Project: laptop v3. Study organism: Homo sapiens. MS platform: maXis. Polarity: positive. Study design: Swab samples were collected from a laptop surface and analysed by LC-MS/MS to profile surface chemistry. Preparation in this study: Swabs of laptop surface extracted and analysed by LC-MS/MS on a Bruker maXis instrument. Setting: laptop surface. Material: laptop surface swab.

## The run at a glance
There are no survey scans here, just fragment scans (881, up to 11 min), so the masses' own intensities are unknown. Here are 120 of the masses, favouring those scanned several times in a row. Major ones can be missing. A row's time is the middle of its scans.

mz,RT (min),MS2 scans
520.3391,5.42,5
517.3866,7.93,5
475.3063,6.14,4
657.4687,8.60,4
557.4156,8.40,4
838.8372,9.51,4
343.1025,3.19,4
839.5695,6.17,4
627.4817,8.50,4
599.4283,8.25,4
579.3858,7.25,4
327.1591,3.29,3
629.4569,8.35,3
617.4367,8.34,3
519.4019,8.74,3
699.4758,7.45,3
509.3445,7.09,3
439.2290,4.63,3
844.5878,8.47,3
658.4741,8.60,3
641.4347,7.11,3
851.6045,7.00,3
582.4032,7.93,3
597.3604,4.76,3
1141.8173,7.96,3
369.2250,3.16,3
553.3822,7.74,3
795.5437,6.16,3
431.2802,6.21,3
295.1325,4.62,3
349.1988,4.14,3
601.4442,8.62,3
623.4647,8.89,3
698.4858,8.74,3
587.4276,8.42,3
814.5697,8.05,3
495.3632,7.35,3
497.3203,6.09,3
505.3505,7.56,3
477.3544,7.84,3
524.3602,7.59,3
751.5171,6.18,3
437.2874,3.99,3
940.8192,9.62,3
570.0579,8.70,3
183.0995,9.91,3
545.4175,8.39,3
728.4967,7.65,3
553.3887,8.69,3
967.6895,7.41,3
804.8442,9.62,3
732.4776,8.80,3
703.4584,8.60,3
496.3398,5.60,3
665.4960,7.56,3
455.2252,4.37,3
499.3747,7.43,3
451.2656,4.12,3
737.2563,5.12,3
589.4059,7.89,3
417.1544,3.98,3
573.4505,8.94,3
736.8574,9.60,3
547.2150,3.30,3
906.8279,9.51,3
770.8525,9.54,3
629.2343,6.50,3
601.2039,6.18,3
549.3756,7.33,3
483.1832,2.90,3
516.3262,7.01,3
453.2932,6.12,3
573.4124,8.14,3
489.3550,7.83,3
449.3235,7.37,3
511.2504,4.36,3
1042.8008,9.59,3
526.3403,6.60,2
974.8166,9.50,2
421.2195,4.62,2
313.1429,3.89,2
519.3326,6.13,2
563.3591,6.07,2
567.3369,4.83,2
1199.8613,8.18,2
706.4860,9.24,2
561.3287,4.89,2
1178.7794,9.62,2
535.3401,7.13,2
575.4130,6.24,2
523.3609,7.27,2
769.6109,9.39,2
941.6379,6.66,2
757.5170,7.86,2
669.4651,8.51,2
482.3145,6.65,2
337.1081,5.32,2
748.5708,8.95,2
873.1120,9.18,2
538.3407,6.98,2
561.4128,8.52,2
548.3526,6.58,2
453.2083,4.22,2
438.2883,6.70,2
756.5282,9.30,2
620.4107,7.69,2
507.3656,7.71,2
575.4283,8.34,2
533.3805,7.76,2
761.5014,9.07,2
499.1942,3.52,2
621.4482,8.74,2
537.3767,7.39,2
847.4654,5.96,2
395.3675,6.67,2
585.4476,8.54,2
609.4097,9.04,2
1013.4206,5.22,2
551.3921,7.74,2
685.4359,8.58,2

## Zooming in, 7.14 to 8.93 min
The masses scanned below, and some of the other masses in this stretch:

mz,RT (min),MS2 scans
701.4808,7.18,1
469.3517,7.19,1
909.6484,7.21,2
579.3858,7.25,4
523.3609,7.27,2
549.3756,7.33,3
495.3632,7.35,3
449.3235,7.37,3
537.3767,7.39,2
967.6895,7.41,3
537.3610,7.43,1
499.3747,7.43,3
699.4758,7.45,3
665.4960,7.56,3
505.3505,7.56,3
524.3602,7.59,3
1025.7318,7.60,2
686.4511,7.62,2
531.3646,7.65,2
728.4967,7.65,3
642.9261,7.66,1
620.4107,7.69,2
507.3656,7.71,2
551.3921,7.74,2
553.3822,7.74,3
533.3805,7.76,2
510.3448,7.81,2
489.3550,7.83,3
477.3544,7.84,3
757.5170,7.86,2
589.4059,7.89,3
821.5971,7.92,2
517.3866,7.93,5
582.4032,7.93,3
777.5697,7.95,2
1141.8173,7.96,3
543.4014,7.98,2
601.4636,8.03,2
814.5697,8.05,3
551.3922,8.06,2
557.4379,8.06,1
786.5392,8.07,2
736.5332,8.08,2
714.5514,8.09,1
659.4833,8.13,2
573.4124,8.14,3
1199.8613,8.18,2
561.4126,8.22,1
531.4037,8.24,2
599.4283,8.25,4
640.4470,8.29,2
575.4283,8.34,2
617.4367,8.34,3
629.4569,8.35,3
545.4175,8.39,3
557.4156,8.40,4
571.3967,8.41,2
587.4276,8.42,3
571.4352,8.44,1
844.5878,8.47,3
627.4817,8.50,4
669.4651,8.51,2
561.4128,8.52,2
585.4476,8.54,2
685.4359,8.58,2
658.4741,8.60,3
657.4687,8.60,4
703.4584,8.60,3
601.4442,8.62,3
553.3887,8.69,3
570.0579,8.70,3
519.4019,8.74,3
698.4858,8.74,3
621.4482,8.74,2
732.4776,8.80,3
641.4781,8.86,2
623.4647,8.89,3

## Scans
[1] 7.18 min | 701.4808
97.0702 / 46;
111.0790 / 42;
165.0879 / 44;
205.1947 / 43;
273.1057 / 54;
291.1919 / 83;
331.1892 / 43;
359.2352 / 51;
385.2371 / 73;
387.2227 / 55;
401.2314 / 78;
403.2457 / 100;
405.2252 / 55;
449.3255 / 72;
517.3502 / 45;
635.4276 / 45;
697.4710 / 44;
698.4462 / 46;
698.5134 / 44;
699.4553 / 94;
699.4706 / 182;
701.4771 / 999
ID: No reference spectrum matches. Formula: undetermined.

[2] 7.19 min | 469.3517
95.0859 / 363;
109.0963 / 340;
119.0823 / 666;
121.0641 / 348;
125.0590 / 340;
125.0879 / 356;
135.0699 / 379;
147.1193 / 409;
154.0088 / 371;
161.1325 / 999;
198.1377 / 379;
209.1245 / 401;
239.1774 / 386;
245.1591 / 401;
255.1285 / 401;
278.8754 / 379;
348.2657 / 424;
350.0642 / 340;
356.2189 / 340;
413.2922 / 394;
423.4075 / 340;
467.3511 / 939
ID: Best ion formula, uncertain: C27H49O6+. Some main peaks are unassigned, so the spectrum may be mixed.

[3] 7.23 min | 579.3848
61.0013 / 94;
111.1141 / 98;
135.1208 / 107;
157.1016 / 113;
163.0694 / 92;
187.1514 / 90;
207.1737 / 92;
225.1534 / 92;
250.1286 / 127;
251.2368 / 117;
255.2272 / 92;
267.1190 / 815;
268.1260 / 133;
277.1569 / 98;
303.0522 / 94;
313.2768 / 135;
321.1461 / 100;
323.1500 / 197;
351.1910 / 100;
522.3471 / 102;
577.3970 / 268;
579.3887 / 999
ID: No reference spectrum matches. Formula: undetermined. Small ions: 157.1016 C12H13+.

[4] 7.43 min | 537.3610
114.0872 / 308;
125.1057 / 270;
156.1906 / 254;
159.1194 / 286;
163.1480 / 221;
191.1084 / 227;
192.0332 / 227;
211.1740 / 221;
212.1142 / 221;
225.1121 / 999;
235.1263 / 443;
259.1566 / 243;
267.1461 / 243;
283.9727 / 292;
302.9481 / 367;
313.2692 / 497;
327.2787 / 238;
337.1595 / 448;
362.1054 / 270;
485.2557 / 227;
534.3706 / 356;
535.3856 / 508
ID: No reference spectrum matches. Formula: undetermined. Small ions: 163.1480 C12H19+.

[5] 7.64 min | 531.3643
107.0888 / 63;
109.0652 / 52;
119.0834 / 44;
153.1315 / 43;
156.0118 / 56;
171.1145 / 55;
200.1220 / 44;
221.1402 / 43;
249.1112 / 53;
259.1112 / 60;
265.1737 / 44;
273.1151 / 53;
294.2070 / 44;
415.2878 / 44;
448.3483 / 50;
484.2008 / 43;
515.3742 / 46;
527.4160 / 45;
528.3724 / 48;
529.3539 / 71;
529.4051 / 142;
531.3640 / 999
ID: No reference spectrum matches. Formula: undetermined. Small ions: 109.0652 C7H9O+.

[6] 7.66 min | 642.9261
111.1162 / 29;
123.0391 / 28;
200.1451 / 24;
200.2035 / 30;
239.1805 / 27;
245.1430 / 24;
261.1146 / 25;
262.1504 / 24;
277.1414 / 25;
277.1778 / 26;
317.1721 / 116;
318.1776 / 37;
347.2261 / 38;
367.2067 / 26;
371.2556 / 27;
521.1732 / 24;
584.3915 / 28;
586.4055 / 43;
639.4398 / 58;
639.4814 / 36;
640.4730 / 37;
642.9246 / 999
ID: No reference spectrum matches. Formula: undetermined. Small ions: 111.1162 C8H15+.

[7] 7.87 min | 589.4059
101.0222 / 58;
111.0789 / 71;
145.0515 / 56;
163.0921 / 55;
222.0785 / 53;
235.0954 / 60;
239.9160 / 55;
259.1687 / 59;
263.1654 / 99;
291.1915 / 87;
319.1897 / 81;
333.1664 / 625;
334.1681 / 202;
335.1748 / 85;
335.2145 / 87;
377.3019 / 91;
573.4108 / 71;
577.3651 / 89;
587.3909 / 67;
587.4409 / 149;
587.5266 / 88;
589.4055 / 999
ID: Best ion formula, uncertain: C35H57O7+. A better scan would help confirm this.

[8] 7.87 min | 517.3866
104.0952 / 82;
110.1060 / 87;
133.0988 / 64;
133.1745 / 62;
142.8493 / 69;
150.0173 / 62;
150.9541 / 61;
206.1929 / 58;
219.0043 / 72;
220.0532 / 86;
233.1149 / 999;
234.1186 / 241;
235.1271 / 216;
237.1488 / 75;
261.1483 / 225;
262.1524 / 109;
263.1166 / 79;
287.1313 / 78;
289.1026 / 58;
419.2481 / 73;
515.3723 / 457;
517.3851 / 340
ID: Likely formula C30H54O5 ([M+Na]+, ion C30H54NaO5+). A better scan would help confirm this.
Peaks:
- m/z 517.3851 C30H54NaO5+ precursor
- m/z 261.1483 C16H21O3+
- m/z 237.1488 C14H21O3+
- m/z 233.1149 C12H18NaO3+

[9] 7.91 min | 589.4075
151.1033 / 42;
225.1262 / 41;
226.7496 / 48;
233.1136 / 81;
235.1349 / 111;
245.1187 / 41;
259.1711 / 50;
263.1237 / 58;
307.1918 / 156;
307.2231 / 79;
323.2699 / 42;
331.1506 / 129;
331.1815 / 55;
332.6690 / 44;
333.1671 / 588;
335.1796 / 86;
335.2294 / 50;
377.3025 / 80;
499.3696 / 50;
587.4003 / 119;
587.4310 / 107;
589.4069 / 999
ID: Best ion formula, uncertain: C35H57O7+. A better scan would help confirm this.

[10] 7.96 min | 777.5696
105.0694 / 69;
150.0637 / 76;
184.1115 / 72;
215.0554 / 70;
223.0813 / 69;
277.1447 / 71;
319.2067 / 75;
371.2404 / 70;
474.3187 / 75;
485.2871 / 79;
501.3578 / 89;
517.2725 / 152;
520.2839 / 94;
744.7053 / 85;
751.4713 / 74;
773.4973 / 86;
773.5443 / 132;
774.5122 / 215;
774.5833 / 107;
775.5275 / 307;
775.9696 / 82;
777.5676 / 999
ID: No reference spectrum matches. Formula: undetermined. Small ions: 105.0694 C8H9+.

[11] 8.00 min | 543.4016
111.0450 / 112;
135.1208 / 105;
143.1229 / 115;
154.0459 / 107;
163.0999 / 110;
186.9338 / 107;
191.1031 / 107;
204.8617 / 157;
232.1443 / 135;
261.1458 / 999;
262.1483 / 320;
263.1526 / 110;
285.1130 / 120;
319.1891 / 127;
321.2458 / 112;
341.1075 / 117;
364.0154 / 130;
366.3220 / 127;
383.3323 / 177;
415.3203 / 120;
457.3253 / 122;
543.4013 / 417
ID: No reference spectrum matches. Formula: undetermined. Small ions: 111.0450 C6H7O2+.

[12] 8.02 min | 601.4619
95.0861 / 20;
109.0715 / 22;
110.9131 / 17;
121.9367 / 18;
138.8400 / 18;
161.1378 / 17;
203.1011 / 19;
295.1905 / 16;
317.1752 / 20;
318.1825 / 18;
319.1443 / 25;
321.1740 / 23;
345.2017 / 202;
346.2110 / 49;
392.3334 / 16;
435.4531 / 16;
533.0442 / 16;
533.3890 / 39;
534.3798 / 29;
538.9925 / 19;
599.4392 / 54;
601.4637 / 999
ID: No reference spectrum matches. Formula: undetermined. Small ions: 95.0861 C7H11+.

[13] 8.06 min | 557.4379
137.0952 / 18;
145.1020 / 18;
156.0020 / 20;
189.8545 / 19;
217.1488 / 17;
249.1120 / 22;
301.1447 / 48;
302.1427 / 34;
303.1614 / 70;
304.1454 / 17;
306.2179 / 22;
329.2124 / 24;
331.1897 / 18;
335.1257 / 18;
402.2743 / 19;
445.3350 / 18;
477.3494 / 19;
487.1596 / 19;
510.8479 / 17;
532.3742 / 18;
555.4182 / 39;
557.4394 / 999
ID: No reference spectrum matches. Formula: undetermined. Small ions: 145.1020 C11H13+.

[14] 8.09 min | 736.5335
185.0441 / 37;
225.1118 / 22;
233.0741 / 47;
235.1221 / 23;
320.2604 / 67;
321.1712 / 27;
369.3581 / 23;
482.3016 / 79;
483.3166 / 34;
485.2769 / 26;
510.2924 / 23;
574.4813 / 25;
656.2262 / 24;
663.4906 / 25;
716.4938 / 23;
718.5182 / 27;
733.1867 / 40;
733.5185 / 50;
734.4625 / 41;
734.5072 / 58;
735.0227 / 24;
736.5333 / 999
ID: The ion is C40H75NNaO9+. Another ion of the same compound would help confirm this.

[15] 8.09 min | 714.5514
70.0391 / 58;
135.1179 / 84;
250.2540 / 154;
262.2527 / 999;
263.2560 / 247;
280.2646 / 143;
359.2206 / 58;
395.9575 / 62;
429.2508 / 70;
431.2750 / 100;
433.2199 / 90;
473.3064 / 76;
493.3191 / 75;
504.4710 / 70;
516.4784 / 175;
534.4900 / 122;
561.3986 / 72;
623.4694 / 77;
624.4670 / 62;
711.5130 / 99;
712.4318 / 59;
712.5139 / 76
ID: Likely the lipid HexCer 34:2;O3 (C40H75NO9, [M+H]+).
Peaks:
- m/z 561.3986 C30H57O9+
- m/z 534.4900 C34H64NO3+
- m/z 516.4784 C34H62NO2+
- m/z 429.2508 C22H37O8+
- m/z 359.2206 C22H31O4+
- m/z 280.2646 C18H34NO+
- m/z 262.2527 C18H32N+
- m/z 250.2540 C17H32N+

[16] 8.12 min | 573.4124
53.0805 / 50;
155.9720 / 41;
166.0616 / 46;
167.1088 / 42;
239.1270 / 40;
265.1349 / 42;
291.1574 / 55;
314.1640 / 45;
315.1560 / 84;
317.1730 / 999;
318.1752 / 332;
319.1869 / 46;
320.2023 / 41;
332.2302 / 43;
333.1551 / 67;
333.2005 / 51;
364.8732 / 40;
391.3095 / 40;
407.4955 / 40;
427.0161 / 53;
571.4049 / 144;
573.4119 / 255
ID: Likely formula C33H58O6 ([M+Na]+, ion C33H58NaO6+). A better scan would help confirm this.
Peaks:
- m/z 573.4119 C33H58NaO6+ precursor
- m/z 319.1869 C17H28NaO4+
- m/z 317.1730 C17H26NaO4+
- m/z 315.1560 C17H24NaO4+
- m/z 239.1270 C13H19O4+

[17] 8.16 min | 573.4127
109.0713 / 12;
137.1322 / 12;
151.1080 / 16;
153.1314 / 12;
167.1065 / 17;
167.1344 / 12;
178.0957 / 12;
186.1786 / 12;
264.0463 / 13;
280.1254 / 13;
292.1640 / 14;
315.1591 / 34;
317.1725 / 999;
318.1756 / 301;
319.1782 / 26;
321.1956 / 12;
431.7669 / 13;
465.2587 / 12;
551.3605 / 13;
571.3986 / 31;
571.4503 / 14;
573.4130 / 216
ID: Likely formula C33H58O6 ([M+Na]+, ion C33H58NaO6+).
Peaks:
- m/z 573.4130 C33H58NaO6+ precursor
- m/z 317.1725 C17H26NaO4+

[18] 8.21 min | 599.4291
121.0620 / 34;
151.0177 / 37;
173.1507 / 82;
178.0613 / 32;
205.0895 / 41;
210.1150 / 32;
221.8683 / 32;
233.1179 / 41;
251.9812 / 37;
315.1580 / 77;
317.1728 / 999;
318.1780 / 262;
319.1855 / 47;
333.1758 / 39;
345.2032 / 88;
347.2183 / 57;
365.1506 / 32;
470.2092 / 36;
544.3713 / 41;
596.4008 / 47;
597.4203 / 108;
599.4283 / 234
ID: Best ion formula, uncertain: C35H60NaO6+.
Peaks:
- m/z 599.4283 C35H60NaO6+ precursor
- m/z 347.2183 C19H32NaO4+
- m/z 345.2032 C19H30NaO4+
- m/z 233.1179 C14H17O3+

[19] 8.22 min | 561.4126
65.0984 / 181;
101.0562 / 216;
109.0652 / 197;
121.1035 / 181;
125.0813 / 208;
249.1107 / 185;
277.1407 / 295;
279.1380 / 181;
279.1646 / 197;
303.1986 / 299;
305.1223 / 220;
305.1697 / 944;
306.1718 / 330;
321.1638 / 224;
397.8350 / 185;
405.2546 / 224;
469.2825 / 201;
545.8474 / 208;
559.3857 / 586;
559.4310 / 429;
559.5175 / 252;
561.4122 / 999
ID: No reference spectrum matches. Formula: undetermined. Small ions: 125.0813 C5H9N4+, 109.0652 C7H9O+.

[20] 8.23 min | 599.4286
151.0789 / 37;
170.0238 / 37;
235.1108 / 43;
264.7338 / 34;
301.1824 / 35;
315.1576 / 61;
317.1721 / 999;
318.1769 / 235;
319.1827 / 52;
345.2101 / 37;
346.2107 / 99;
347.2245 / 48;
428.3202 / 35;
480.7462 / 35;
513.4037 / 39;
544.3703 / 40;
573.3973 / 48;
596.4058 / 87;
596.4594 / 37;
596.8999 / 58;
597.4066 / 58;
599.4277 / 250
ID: Best ion formula, uncertain: C35H60NaO6+.
Peaks:
- m/z 599.4277 C35H60NaO6+ precursor
- m/z 317.1721 C17H26NaO4+
- m/z 235.1108 C17H15O+

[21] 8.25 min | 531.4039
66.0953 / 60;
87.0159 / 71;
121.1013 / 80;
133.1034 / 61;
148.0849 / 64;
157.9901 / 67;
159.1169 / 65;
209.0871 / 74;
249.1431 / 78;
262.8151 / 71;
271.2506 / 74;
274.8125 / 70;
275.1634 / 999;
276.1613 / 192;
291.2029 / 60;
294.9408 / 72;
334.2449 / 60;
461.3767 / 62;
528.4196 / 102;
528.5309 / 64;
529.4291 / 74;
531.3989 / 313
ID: Best ion formula, uncertain: C33H55O5+.
Peaks:
- m/z 275.1634 C17H23O3+
- m/z 159.1169 C12H15+
- m/z 121.1013 C9H13+

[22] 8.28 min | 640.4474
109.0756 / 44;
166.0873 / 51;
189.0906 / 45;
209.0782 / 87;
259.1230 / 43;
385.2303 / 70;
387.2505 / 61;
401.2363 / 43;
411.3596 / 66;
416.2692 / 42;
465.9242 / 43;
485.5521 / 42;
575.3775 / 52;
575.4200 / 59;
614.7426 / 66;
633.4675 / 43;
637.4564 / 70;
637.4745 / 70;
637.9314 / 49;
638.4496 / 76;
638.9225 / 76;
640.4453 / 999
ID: Best ion formula, uncertain: C37H64NNaO4P+. A better scan would help confirm this.

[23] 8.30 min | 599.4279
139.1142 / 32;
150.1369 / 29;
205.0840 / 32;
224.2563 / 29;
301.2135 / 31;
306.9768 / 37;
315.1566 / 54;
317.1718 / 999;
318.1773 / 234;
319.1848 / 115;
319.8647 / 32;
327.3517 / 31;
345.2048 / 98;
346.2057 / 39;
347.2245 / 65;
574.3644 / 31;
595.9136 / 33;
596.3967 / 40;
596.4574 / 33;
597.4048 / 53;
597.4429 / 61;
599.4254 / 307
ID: Best ion formula, uncertain: C35H60NaO6+.
Peaks:
- m/z 599.4254 C35H60NaO6+ precursor
- m/z 317.1718 C17H26NaO4+
- m/z 315.1566 C17H24NaO4+

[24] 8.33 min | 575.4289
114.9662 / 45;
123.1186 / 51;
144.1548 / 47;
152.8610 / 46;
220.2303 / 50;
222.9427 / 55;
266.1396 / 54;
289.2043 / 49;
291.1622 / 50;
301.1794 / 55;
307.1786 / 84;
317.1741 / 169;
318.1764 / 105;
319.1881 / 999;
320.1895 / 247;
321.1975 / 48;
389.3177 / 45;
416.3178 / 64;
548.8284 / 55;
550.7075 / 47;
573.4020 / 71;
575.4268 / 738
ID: Best ion formula, uncertain: C35H59O6+.

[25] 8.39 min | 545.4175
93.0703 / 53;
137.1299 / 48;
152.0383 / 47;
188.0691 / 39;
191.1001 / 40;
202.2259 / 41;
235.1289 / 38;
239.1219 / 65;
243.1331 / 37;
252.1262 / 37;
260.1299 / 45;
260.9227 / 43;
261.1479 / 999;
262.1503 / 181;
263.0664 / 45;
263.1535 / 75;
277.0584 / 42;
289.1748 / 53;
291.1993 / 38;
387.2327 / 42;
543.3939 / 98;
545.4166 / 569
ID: Likely formula C32H58O5 ([M+Na]+, ion C32H58NaO5+). A better scan would help confirm this.
Peaks:
- m/z 545.4166 C32H58NaO5+ precursor
- m/z 261.1479 C16H21O3+
- m/z 93.0703 C7H9+

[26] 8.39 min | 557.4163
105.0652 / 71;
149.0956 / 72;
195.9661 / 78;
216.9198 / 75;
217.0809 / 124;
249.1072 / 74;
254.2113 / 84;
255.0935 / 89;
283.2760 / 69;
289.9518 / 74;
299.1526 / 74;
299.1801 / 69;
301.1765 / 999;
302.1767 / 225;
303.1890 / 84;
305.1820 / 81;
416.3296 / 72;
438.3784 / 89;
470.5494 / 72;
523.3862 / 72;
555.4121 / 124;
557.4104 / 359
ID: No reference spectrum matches. Formula: undetermined. Small ions: 105.0652 C3H9N2O2+.

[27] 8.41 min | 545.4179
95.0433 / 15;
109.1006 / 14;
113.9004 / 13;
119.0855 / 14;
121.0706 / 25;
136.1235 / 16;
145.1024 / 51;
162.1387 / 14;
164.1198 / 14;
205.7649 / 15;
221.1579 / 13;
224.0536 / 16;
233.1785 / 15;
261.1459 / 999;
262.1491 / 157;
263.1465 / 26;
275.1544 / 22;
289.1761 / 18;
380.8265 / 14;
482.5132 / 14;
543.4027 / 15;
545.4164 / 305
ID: Likely formula C32H58O5 ([M+Na]+, ion C32H58NaO5+).
Peaks:
- m/z 545.4164 C32H58NaO5+ precursor
- m/z 261.1459 C14H22NaO3+
Chance of each structure for C32H58O5 [M+Na]+:
- CCCCCCCCCCCCCCCCCC(=O)OC1CCC(C)C23OC(C)C(CC(O)C12C)C3O (in silico): 0.04
- CCCCCCCCCCCCCCCCCC(=O)OC1CCC(O)C2CC(=O)OC(C)CCCCC12 (in silico): 0.03
- CCCCCCCCCCCCCCCCCOC1OC2OC3(C)CCC4C(C)CCC(C1C)C24OO3 (in silico): 0.03
- something else: 0.90

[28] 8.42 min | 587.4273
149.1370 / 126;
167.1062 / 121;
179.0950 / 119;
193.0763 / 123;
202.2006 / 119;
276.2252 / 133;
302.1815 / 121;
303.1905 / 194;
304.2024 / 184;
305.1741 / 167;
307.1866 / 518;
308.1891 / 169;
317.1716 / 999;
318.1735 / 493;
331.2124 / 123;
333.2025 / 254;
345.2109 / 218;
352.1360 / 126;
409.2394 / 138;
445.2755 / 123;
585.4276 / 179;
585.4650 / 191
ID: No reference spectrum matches. Ranked ion formulas (unconfirmed): C31H59N2O8+ 0.12.

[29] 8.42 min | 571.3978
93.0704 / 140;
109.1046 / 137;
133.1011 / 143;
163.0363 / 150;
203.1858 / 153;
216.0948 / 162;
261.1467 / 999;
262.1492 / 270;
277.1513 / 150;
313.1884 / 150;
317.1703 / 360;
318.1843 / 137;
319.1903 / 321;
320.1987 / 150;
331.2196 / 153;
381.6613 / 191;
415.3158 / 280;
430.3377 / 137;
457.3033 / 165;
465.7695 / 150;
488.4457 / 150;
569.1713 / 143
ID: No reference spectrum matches. Formula: undetermined. Small ions: 133.1011 C10H13+, 93.0704 C7H9+.

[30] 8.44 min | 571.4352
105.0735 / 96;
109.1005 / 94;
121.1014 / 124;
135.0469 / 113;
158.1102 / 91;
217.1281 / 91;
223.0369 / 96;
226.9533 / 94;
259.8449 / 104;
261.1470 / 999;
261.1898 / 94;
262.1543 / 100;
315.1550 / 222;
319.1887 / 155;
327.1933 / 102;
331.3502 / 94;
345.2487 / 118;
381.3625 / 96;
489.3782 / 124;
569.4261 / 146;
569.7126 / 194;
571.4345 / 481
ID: Best ion formula, uncertain: C36H59O5+.
Peaks:
- m/z 571.4345 C36H59O5+ precursor
- m/z 327.1933 C21H27O3+
- m/z 319.1887 C19H27O4+
- m/z 261.1470 C16H21O3+
- m/z 121.1014 C9H13+
- m/z 109.1005 C8H13+

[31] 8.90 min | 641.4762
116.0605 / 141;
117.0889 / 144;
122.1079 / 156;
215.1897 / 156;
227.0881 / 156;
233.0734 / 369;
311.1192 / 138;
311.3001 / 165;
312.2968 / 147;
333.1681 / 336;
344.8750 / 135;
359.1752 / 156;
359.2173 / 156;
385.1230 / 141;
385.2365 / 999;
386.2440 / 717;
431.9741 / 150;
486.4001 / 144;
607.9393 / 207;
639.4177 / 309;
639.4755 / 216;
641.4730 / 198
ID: Best ion formula, uncertain: C38H66NaO6+.

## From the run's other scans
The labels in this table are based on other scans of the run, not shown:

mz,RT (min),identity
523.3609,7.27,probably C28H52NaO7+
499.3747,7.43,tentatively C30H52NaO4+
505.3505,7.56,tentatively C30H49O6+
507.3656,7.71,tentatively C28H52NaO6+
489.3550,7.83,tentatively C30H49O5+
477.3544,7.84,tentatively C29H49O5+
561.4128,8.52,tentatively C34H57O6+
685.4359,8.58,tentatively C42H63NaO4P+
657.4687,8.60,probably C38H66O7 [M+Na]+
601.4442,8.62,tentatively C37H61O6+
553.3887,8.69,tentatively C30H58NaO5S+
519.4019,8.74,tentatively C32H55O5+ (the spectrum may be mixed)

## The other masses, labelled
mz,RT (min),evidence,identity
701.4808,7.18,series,"probably a PEG-type polymer or detergent, one of a series 44.026 Da apart in neutral mass"
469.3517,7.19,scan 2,tentatively C27H49O6+ (the spectrum may be mixed)
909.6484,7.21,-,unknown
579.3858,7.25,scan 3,unknown
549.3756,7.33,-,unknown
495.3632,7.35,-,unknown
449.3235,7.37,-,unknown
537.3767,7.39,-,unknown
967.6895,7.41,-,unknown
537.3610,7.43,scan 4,unknown
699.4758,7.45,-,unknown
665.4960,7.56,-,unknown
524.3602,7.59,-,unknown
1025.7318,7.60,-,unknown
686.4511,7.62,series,"probably a PEG-type polymer or detergent, one of a series 44.026 Da apart in neutral mass"
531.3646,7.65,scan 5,unknown
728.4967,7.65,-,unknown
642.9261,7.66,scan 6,unknown
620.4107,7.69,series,"probably a PEG-type polymer or detergent, one of a series 44.026 Da apart in neutral mass"
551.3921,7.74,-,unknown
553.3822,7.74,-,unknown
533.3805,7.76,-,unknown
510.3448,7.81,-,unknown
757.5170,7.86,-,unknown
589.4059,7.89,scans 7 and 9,tentatively C35H57O7+
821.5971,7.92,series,"probably a PEG-type polymer or detergent, one of a series 44.026 Da apart in neutral mass"
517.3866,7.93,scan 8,probably C30H54O5 [M+Na]+
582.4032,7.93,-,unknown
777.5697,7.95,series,"probably a PEG-type polymer or detergent, one of a series 44.026 Da apart in neutral mass"
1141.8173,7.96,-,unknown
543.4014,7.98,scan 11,unknown
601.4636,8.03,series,"probably a PEG-type polymer or detergent, one of a series 44.026 Da apart in neutral mass"
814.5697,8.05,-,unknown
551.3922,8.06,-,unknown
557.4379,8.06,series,"probably a PEG-type polymer or detergent, one of a series 44.026 Da apart in neutral mass"
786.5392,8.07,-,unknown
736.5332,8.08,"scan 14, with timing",probably [M+Na]+ of the molecule that gives 714.5514 (likely HexCer 34:2;O3)
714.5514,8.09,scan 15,"likely HexCer 34:2;O3, C40H75NO9 [M+H]+"
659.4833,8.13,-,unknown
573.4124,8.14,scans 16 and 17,probably C33H58O6 [M+Na]+
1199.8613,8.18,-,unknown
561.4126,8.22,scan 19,unknown
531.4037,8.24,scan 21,tentatively C33H55O5+
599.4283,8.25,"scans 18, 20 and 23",tentatively C35H60NaO6+
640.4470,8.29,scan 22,tentatively C37H64NNaO4P+
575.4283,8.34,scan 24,tentatively C35H59O6+
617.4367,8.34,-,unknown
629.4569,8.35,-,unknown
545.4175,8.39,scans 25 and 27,probably C32H58O5 [M+Na]+
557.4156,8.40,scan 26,unknown
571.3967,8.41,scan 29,unknown
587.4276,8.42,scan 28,unknown
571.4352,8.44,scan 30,tentatively C36H59O5+
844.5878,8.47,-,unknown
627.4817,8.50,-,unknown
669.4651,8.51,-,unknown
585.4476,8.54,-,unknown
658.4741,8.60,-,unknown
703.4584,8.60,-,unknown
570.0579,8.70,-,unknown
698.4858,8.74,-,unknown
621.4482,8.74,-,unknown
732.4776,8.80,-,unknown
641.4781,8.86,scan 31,tentatively C38H66NaO6+
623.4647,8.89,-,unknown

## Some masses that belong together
- At 8.09 min, 2 masses probably come from one molecule, likely HexCer 34:2;O3 (C40H75NO9): 714.5514 [M+H]+ and 736.5332 [M+Na]+.